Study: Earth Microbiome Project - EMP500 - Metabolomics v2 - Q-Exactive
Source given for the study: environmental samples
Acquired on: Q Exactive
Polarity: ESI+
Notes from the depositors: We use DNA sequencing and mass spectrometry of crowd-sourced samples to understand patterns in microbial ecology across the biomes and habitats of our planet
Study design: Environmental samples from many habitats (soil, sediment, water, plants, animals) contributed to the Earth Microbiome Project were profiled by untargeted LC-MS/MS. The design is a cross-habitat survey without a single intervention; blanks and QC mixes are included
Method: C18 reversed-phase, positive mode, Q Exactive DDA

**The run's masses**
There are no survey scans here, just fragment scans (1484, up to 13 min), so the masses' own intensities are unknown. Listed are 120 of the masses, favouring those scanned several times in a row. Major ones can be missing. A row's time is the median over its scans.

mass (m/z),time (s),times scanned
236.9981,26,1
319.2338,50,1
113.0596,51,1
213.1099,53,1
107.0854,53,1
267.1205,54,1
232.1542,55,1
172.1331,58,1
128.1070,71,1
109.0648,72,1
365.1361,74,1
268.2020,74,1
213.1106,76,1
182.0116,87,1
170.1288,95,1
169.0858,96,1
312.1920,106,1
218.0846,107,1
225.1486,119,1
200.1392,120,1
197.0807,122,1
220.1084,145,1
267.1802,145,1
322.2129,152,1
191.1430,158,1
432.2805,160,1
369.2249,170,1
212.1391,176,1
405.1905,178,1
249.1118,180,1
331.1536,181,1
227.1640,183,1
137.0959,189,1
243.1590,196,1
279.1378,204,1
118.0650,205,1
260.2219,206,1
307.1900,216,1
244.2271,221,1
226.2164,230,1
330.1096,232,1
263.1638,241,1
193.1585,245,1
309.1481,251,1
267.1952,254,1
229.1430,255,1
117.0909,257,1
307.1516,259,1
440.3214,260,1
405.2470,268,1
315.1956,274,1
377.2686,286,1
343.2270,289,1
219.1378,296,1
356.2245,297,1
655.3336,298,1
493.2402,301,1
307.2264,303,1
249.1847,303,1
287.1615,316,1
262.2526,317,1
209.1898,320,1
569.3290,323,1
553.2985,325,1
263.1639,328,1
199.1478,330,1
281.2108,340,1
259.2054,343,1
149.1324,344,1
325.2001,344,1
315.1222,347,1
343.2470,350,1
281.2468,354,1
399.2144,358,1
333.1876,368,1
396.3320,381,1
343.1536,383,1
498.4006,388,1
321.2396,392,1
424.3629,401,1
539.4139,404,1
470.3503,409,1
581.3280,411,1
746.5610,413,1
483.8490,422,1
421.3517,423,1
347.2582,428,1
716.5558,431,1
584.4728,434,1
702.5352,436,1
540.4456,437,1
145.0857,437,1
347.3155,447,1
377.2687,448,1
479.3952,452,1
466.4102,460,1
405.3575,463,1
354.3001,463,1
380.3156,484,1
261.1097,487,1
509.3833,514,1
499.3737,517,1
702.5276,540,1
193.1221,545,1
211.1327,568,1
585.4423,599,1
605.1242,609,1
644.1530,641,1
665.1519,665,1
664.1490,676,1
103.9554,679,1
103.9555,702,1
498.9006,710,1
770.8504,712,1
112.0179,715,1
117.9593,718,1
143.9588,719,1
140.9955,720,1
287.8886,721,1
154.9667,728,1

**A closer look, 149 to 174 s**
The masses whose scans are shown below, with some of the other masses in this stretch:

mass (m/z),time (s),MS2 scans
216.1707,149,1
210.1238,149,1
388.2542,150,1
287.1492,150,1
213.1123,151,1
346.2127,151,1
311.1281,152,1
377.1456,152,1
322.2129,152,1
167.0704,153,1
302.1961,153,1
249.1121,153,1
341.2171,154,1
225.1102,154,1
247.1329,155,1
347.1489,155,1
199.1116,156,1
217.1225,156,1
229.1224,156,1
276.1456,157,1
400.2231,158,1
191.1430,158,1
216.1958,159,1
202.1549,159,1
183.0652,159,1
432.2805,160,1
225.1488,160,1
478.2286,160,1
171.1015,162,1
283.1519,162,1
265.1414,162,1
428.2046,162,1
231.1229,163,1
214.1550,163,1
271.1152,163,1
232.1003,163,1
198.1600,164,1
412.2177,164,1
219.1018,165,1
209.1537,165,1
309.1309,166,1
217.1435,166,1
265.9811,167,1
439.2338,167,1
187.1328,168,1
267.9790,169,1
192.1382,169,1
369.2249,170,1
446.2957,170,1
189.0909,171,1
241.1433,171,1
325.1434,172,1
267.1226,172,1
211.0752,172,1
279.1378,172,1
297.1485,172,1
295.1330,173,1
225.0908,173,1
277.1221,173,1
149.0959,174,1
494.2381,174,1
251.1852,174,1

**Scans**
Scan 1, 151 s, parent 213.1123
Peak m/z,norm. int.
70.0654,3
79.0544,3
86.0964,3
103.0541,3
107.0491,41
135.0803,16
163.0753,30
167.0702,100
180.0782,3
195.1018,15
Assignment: Composition C11H17O4+; not identified further. (p = 1.00). Class: Phenols.
Assigned peaks: 195.1018 = C11H15O3+ (H2O lost); 167.0702 = C9H11O3+ (C2H6O lost); 163.0753 = C10H11O2+; 135.0803 = C9H11O+ (C2H6O3 lost); 107.0491 = C7H7O+

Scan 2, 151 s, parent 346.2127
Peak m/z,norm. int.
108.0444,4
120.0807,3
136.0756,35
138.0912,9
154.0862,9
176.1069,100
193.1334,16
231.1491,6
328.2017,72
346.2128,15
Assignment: Composition C19H28N3O3+; not identified further. (p = 0.98).
Assigned peaks: 346.2128 = C19H28N3O3+ (precursor); 328.2017 = C19H26N3O2+ (H2O lost); 231.1491 = C14H19N2O+; 193.1334 = C11H17N2O+; 176.1069 = C11H14NO+; 154.0862 = C8H12NO2+; 138.0912 = C8H12NO+; 136.0756 = C8H10NO+; 108.0444 = C6H6NO+

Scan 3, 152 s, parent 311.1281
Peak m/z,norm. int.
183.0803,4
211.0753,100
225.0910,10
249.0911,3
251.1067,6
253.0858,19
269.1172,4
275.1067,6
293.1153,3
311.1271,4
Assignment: Composition C19H19O4+; not identified further. (p = 1.00).
Assigned peaks: 311.1271 = C19H19O4+ (precursor); 275.1067 = C19H15O2+ (2 H2O lost); 253.0858 = C16H13O3+ (C3H6O lost); 251.1067 = C17H15O2+ (C2H4O2 lost); 225.0910 = C15H13O2+ (C4H6O2 lost); 211.0753 = C14H11O2+

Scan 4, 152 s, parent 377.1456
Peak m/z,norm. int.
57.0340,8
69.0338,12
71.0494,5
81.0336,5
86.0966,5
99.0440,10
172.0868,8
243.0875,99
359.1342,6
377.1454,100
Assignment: Neutral formula C17H20N4O6 ([M+H]+); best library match Riboflavin, SMILES Cc1cc2nc3c(=O)[nH]c(=O)nc-3n(CC(O)C(O)C(O)CO)c2cc1C. Class: Organoheterocyclic compounds / Pteridines and derivatives.
Assigned peaks: 377.1454 = C17H21N4O6+ (precursor); 359.1342 = C17H19N4O5+ (H2O lost); 243.0875 = C12H11N4O2+ (piece *n1c2nc(=O)[nH]c(=O)c-2nc2cc(C)c(C)cc21); 172.0868 = C10H10N3+; 99.0440 = C5H7O2+; 81.0336 = C5H5O+; 71.0494 = C4H7O+; 69.0338 = C4H5O+; 57.0340 = C3H5O+

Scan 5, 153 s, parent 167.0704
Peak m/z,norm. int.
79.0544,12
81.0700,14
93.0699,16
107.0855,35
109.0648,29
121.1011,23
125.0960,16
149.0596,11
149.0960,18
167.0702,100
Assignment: Composition C9H11O3+; not identified further. May be an in-source fragment. (p = 1.00).
Assigned peaks: 167.0702 = C9H11O3+ (precursor); 149.0596 = C9H9O2+ (H2O lost); 109.0648 = C7H9O+ (C2H2O2 lost); 93.0699 = C7H9+ (C2H2O3 lost); 81.0700 = C6H9+ (C3H2O3 lost); 79.0544 = C6H7+ (C3H4O3 lost)

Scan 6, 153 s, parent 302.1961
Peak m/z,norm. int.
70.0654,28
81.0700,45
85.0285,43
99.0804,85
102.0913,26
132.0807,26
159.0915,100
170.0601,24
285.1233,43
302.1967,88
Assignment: Level 3: CAR 8:1;O | C15H27NO5 | [M+H]+.
Assigned peaks: 302.1967 = C15H28NO5+ (precursor); 132.0807 = C9H10N+; 102.0913 = C5H12NO+; 99.0804 = C6H11O+; 85.0285 = C4H5O2+; 81.0700 = C6H9+; 70.0654 = C4H8N+

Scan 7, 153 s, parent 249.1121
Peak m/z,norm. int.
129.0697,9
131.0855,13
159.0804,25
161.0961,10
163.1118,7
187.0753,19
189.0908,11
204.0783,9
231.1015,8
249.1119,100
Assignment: Composition C14H17O4+; not identified further. (p = 1.00).
Assigned peaks: 249.1119 = C14H17O4+ (precursor); 231.1015 = C14H15O3+ (H2O lost); 204.0783 = C12H12O3+•; 189.0908 = C12H13O2+ (C2H4O2 lost); 187.0753 = C12H11O2+ (C2H6O2 lost); 163.1118 = C11H15O+ (C3H2O3 lost); 161.0961 = C11H13O+ (C3H4O3 lost); 159.0804 = C11H11O+ (C3H6O3 lost); 131.0855 = C10H11+; 129.0697 = C10H9+

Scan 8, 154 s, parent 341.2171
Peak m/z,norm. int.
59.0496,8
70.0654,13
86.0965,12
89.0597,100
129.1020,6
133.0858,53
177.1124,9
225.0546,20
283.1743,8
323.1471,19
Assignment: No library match. No formula scored well. Fragments with one fitting formula: 133.0858 C6H13O3+, 129.1020 C6H13N2O+, 89.0597 C4H9O2+, 86.0965 C5H12N+, 70.0654 C4H8N+, 59.0496 C3H7O+. Possible markers: 133.0858 (polyethylene glycol unit), 89.0597 (polyethylene glycol unit).

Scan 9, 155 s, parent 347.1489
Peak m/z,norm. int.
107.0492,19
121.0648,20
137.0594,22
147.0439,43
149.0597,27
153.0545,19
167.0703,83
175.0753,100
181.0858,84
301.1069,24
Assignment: Composition C19H23O6+; not identified further. (p = 1.00).
Assigned peaks: 301.1069 = C17H17O5+ (C2H6O lost); 181.0858 = C10H13O3+; 175.0753 = C11H11O2+; 167.0703 = C9H11O3+; 153.0545 = C8H9O3+; 149.0597 = C9H9O2+; 147.0439 = C9H7O2+; 137.0594 = C8H9O2+; 121.0648 = C8H9O+; 107.0492 = C7H7O+

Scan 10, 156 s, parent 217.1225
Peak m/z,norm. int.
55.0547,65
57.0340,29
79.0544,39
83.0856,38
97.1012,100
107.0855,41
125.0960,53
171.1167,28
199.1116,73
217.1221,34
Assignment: Composition C14H17O2+; not identified further. (p = 0.99).
Assigned peaks: 217.1221 = C14H17O2+ (precursor); 199.1116 = C14H15O+ (H2O lost); 171.1167 = C13H15+ (CH2O2 lost); 125.0960 = C8H13O+ (C6H4O lost); 107.0855 = C8H11+; 97.1012 = C7H13+; 83.0856 = C6H11+; 79.0544 = C6H7+; 57.0340 = C3H5O+; 55.0547 = C4H7+

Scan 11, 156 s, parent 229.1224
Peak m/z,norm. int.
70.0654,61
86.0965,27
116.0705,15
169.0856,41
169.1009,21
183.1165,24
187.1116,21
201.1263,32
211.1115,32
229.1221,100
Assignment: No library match. No formula scored well. Losses from the precursor: H2O to 211.1115, CO to 201.1263, CH2O2 to 183.1165, C2H4O2 to 169.1009. Fragments with one fitting formula: 169.1009 C13H13+, 86.0965 C5H12N+, 70.0654 C4H8N+. Possible markers: 86.0965 (leucine or isoleucine immonium), 70.0654 (proline immonium).

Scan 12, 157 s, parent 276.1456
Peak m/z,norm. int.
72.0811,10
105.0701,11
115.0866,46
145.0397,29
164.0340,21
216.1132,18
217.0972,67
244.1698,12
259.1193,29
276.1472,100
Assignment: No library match. Candidate ion formulas, none certain: C13H18N5O2+, score 0.87. Top candidate: [M+H]+ of C13H17N5O2. If C13H18N5O2+: assigned ions: 259.1193 C13H15N4O2+, 217.0972 C12H13N2O2+, 216.1132 C12H14N3O+, 145.0397 C8H5N2O+, 115.0866 C5H11N2O+, 105.0701 C8H9+, 72.0811 C4H10N+. Losses from the precursor: NH3 to 259.1193.

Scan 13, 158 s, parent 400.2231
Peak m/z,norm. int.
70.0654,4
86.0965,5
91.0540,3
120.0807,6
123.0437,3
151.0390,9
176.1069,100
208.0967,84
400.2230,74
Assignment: Likely formula C22H29N3O4 ([M+H]+, ion C22H30N3O4+). (p = 0.84).
Assigned peaks: 400.2230 = C22H30N3O4+ (precursor); 208.0967 = C11H14NO3+; 176.1069 = C11H14NO+; 151.0390 = C8H7O3+; 120.0807 = C8H10N+; 86.0965 = C5H12N+

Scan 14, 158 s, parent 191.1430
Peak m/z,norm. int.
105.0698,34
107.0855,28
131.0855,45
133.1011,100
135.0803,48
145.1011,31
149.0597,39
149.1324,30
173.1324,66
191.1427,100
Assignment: Composition C13H19O+; not identified further. (p = 1.00).
Assigned peaks: 191.1427 = C13H19O+ (precursor); 173.1324 = C13H17+ (H2O lost); 149.1324 = C11H17+ (C2H2O lost); 145.1011 = C11H13+ (C2H6O lost); 135.0803 = C9H11O+ (C4H8 lost); 133.1011 = C10H13+ (C3H6O lost); 131.0855 = C10H11+ (C3H8O lost); 107.0855 = C8H11+ (C5H8O lost); 105.0698 = C8H9+ (C5H10O lost)

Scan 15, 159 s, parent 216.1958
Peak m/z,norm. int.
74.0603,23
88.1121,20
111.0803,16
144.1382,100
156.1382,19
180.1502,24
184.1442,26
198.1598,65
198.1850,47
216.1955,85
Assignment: Likely formula C12H25NO2 ([M+H]+, ion C12H26NO2+). (p = 0.92).
Assigned peaks: 216.1955 = C12H26NO2+ (precursor); 198.1850 = C12H24NO+ (H2O lost); 156.1382 = C9H18NO+ (C3H8O lost); 144.1382 = C8H18NO+ (C4H8O lost); 111.0803 = C7H11O+; 88.1121 = C5H14N+; 74.0603 = C3H8NO+

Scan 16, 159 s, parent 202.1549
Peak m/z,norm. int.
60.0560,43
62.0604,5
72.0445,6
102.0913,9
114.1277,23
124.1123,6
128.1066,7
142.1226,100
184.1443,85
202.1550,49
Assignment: Likely formula C9H19N3O2 ([M+H]+, ion C9H20N3O2+). (p = 0.84).
Assigned peaks: 202.1550 = C9H20N3O2+ (precursor); 184.1443 = C9H18N3O+ (H2O lost); 142.1226 = C8H16NO+ (CH4N2O lost); 128.1066 = C7H14NO+ (C2H6N2O lost); 124.1123 = C8H14N+ (CH6N2O2 lost); 114.1277 = C7H16N+ (C2H4N2O2 lost); 102.0913 = C5H12NO+; 72.0445 = C3H6NO+

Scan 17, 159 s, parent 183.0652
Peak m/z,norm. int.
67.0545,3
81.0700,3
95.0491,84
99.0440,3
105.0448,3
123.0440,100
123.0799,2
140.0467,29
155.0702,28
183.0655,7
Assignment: Putatively Syringaldehyde (C9H10O4, [M+H]+): COc1cc(C=O)cc(OC)c1O. Class: Benzenoids > Phenols.
Assigned peaks: 183.0655 = C9H11O4+ (precursor); 155.0702 = C8H11O3+ (CO lost); 140.0467 = C7H8O3+•; 123.0440 = C7H7O2+ (C2H4O2 lost); 95.0491 = C6H7O+ (C3H4O3 lost); 67.0545 = C5H7+

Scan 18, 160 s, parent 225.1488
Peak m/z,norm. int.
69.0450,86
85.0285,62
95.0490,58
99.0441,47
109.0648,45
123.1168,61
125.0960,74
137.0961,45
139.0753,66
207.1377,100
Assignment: Likely formula C13H20O3 ([M+H]+, ion C13H21O3+). (p = 0.92).
Assigned peaks: 207.1377 = C13H19O2+ (H2O lost); 139.0753 = C8H11O2+ (C5H10O lost); 137.0961 = C9H13O+ (C4H8O2 lost); 125.0960 = C8H13O+; 123.1168 = C9H15+; 109.0648 = C7H9O+; 99.0441 = C5H7O2+; 95.0490 = C6H7O+; 85.0285 = C4H5O2+

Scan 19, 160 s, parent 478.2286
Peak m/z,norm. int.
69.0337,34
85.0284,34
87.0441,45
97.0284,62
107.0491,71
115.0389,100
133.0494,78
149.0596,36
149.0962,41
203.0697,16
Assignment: Composition C21H36NO11+; not identified further. (p = 1.00). Class: Fatty Acyls.
Assigned peaks: 203.0697 = C12H11O3+; 149.0962 = C10H13O+; 149.0596 = C9H9O2+; 133.0494 = C5H9O4+; 115.0389 = C5H7O3+; 107.0491 = C7H7O+; 97.0284 = C5H5O2+; 87.0441 = C4H7O2+; 85.0284 = C4H5O2+; 69.0337 = C4H5O+

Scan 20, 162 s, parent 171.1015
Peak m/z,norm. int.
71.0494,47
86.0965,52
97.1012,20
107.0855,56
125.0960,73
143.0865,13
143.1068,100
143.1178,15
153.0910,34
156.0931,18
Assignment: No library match. No formula scored well. Losses from the precursor: H2O to 153.0910, CO to 143.1068, CH2O2 to 125.0960, CH2O2 + H2O to 107.0855. Fragments with one fitting formula: 153.0910 C9H13O2+, 143.1068 C8H15O2+, 125.0960 C8H13O+, 107.0855 C8H11+, 97.1012 C7H13+, 71.0494 C4H7O+.

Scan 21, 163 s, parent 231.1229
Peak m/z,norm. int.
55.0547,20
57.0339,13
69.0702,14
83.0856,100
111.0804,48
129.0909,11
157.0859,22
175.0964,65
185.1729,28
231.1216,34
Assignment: Composition C11H19O5+; not identified further. (p = 0.99).
Assigned peaks: 231.1216 = C11H19O5+ (precursor); 175.0964 = C8H15O4+ (C3H4O lost); 157.0859 = C8H13O3+ (C3H6O2 lost); 129.0909 = C7H13O2+; 111.0804 = C7H11O+; 83.0856 = C6H11+; 69.0702 = C5H9+; 57.0339 = C3H5O+; 55.0547 = C4H7+
Candidates for C11H18O5 [M+H]+, with the chance of each: 8-(oxiran-2-ylmethoxy)-8-oxooctanoic acid, O=C(O)CCCCCCC(=O)OCC1CO1, p=0.24; O=C1CCCCCCC(=O)OC(CO)CO1 (in silico), p=0.03; none of these, p=0.73

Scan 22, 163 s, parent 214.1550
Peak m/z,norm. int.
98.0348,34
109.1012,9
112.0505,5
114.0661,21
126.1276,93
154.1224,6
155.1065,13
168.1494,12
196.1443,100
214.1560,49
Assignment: Likely formula C10H19N3O2 ([M+H]+, ion C10H20N3O2+). (p = 0.96). Class: Carboxylic acids and derivatives.
Assigned peaks: 214.1560 = C10H20N3O2+ (precursor); 196.1443 = C10H18N3O+ (H2O lost); 168.1494 = C9H18N3+ (CH2O2 lost); 155.1065 = C9H15O2+ (CH5N3 lost); 154.1224 = C9H16NO+ (CH4N2O lost); 126.1276 = C8H16N+ (C2H4N2O2 lost); 114.0661 = C4H8N3O+; 112.0505 = C4H6N3O+; 109.1012 = C8H13+; 98.0348 = C3H4N3O+

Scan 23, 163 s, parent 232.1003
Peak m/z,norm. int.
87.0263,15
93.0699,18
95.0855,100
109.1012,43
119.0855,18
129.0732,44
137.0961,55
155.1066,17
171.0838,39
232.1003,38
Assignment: Composition C10H18NO3S+; not identified further. (p = 0.99).
Assigned peaks: 232.1003 = C10H18NO3S+ (precursor); 171.0838 = C9H15OS+ (CH3NO2 lost); 155.1066 = C9H15O2+ (CH3NOS lost); 137.0961 = C9H13O+ (CH5NO2S lost); 129.0732 = C7H13S+; 119.0855 = C9H11+; 109.1012 = C8H13+; 95.0855 = C7H11+; 93.0699 = C7H9+; 87.0263 = C4H7S+

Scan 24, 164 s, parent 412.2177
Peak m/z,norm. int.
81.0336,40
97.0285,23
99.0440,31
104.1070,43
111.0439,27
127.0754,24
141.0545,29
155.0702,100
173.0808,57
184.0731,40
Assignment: Precursor ion composition C17H34NO10+; no structure assigned.
Assigned peaks: 173.0808 = C8H13O4+; 155.0702 = C8H11O3+; 141.0545 = C7H9O3+; 127.0754 = C7H11O2+; 111.0439 = C6H7O2+; 99.0440 = C5H7O2+; 97.0285 = C5H5O2+; 81.0336 = C5H5O+

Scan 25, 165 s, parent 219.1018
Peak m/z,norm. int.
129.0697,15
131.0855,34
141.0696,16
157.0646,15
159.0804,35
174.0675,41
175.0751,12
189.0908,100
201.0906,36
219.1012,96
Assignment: Composition C13H15O3+; not identified further. (p = 1.00).
Assigned peaks: 219.1012 = C13H15O3+ (precursor); 201.0906 = C13H13O2+ (H2O lost); 189.0908 = C12H13O2+ (CH2O lost); 175.0751 = C11H11O2+ (C2H4O lost); 174.0675 = C11H10O2+•; 159.0804 = C11H11O+ (C2H4O2 lost); 157.0646 = C11H9O+ (C2H6O2 lost); 141.0696 = C11H9+ (C2H6O3 lost); 131.0855 = C10H11+ (C3H4O3 lost); 129.0697 = C10H9+ (C3H6O3 lost)

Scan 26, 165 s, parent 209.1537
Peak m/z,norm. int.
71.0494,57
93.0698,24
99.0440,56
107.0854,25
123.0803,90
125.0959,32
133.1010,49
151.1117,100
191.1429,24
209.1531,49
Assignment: Composition C13H21O2+; not identified further. (p = 1.00).
Assigned peaks: 209.1531 = C13H21O2+ (precursor); 191.1429 = C13H19O+ (H2O lost); 151.1117 = C10H15O+ (C3H6O lost); 133.1010 = C10H13+ (C3H8O2 lost); 125.0959 = C8H13O+ (C5H8O lost); 123.0803 = C8H11O+ (C5H10O lost); 107.0854 = C8H11+; 99.0440 = C5H7O2+; 93.0698 = C7H9+; 71.0494 = C4H7O+

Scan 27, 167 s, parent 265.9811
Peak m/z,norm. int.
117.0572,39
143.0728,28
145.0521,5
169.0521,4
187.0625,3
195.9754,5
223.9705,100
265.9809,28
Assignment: Likely formula C11H8BrNO2 ([M+H]+, ion C11H9BrNO2+). (p = 0.73).
Assigned peaks: 265.9809 = C11H9BrNO2+ (precursor); 223.9705 = C9H7BrNO+ (C2H2O lost); 195.9754 = C8H7BrN+ (C3H2O2 lost); 143.0728 = C10H9N+•; 117.0572 = C8H7N+•

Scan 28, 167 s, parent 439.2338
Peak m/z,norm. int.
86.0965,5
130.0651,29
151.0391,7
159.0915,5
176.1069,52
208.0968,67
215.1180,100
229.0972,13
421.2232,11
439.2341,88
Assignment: Likely formula C24H30N4O4 ([M+H]+, ion C24H31N4O4+). (p = 0.96).
Assigned peaks: 439.2341 = C24H31N4O4+ (precursor); 421.2232 = C24H29N4O3+ (H2O lost); 229.0972 = C13H13N2O2+; 215.1180 = C13H15N2O+; 208.0968 = C11H14NO3+; 176.1069 = C11H14NO+; 159.0915 = C10H11N2+; 151.0391 = C8H7O3+; 130.0651 = C9H8N+; 86.0965 = C5H12N+

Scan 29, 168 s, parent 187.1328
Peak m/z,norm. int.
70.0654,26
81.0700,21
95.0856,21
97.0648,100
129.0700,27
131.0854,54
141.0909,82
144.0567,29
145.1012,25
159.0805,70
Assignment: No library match. No formula scored well. Losses from the precursor: C2H6O to 141.0909. Fragments with one fitting formula: 141.0909 C8H13O2+, 97.0648 C6H9O+, 95.0856 C7H11+, 81.0700 C6H9+.

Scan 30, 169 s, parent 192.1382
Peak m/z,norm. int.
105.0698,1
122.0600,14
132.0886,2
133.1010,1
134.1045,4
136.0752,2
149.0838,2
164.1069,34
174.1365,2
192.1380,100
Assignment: Likely formula C12H17NO ([M+H]+, ion C12H18NO+). (p = 0.77).
Assigned peaks: 192.1380 = C12H18NO+ (precursor); 164.1069 = C10H14NO+ (C2H4 lost); 136.0752 = C8H10NO+ (C4H8 lost); 133.1010 = C10H13+ (C2H5NO lost); 122.0600 = C7H8NO+ (C5H10 lost)

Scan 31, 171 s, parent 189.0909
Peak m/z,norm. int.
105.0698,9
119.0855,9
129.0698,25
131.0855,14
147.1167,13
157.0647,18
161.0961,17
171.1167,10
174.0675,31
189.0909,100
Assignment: Composition C12H13O2+; not identified further. (p = 1.00).
Assigned peaks: 189.0909 = C12H13O2+ (precursor); 174.0675 = C11H10O2+•; 161.0961 = C11H13O+ (CO lost); 157.0647 = C11H9O+ (CH4O lost); 131.0855 = C10H11+ (C2H2O2 lost); 129.0698 = C10H9+ (C2H4O2 lost); 119.0855 = C9H11+ (C3H2O2 lost); 105.0698 = C8H9+ (C4H4O2 lost)

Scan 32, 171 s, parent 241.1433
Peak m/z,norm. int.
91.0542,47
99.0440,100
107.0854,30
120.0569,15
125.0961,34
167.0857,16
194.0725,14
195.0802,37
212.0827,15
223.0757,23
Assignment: Composition C13H21O4+; not identified further. (p = 0.99).
Assigned peaks: 125.0961 = C8H13O+; 120.0569 = C8H8O+•; 107.0854 = C8H11+; 99.0440 = C5H7O2+; 91.0542 = C7H7+
Candidates for C13H20O4 [M+H]+, with the chance of each: 6,6-dimethylundecane-2,5,7,10-tetrone, CC(=O)CCC(=O)C(C)(C)C(=O)CCC(C)=O (in silico), p=0.07; tridecane-2,5,8,12-tetrone, CC(=O)CCCC(=O)CCC(=O)CCC(C)=O, p=0.04; tridecane-2,5,9,12-tetrone, CC(=O)CCC(=O)CCCC(=O)CCC(C)=O, p=0.04; none of these, p=0.85

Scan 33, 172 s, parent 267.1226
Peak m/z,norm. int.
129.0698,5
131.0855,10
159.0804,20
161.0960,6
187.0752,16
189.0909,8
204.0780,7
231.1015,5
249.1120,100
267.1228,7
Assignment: Likely formula C14H18O5 ([M+H]+, ion C14H19O5+). (p = 0.92).
Assigned peaks: 267.1228 = C14H19O5+ (precursor); 249.1120 = C14H17O4+ (H2O lost); 231.1015 = C14H15O3+ (2 H2O lost); 189.0909 = C12H13O2+ (C2H6O3 lost); 187.0752 = C12H11O2+; 161.0960 = C11H13O+; 159.0804 = C11H11O+; 131.0855 = C10H11+; 129.0698 = C10H9+

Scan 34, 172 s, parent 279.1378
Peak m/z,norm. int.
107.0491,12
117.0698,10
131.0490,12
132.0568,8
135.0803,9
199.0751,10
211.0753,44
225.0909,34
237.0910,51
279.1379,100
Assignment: Composition C19H19O2+; not identified further. (p = 0.96).
Assigned peaks: 279.1379 = C19H19O2+ (precursor); 237.0910 = C16H13O2+ (C3H6 lost); 225.0909 = C15H13O2+ (C4H6 lost); 211.0753 = C14H11O2+ (C5H8 lost); 199.0751 = C13H11O2+ (C6H8 lost); 135.0803 = C9H11O+; 132.0568 = C9H8O+•; 131.0490 = C9H7O+; 117.0698 = C9H9+; 107.0491 = C7H7O+

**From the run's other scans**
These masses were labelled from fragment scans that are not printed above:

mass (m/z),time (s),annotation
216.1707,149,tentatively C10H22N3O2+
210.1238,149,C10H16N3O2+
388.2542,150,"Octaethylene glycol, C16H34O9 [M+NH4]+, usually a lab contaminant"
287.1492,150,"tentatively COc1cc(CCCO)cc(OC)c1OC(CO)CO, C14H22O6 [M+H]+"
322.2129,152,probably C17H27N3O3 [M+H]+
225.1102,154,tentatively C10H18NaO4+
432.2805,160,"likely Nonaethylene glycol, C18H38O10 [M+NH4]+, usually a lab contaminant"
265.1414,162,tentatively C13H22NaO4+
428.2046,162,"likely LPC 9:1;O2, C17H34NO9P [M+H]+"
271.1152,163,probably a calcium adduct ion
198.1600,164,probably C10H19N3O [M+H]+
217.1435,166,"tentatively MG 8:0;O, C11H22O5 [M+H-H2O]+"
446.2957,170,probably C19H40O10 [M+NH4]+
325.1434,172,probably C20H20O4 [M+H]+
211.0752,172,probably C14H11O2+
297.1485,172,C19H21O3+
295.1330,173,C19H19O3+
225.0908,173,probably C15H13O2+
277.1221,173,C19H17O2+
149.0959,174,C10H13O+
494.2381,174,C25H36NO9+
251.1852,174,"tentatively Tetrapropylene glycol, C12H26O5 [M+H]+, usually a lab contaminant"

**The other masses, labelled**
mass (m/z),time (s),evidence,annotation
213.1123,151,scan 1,C11H17O4+
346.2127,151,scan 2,C19H28N3O3+
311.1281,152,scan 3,C19H19O4+
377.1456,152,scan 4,"putatively Riboflavin, C17H20N4O6 [M+H]+"
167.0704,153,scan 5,C9H11O3+
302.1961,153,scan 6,"CAR 8:1;O, C15H27NO5 [M+H]+"
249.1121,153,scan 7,C14H17O4+
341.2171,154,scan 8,unknown
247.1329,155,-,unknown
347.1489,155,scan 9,C19H23O6+
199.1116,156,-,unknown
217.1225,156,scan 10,C14H17O2+
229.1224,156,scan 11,unknown
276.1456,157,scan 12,unknown
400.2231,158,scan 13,probably C22H29N3O4 [M+H]+
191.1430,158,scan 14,C13H19O+
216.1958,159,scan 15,probably C12H25NO2 [M+H]+
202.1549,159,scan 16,probably C9H19N3O2 [M+H]+
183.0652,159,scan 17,"putatively Syringaldehyde, C9H10O4 [M+H]+"
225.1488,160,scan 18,probably C13H20O3 [M+H]+
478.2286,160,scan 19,C21H36NO11+
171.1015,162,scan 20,unknown
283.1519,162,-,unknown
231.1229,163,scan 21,C11H19O5+
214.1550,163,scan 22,probably C10H19N3O2 [M+H]+
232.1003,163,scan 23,C10H18NO3S+
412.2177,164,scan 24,C17H34NO10+
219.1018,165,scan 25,C13H15O3+
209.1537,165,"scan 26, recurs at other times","C13H21O2+ (perhaps background, or a peak's tail)"
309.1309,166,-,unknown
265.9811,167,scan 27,probably C11H8BrNO2 [M+H]+
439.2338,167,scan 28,probably C24H30N4O4 [M+H]+
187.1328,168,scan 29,unknown
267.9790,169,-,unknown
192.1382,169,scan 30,probably C12H17NO [M+H]+
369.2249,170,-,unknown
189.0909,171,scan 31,C12H13O2+
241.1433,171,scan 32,C13H21O4+
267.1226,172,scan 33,probably C14H18O5 [M+H]+
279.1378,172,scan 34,C19H19O2+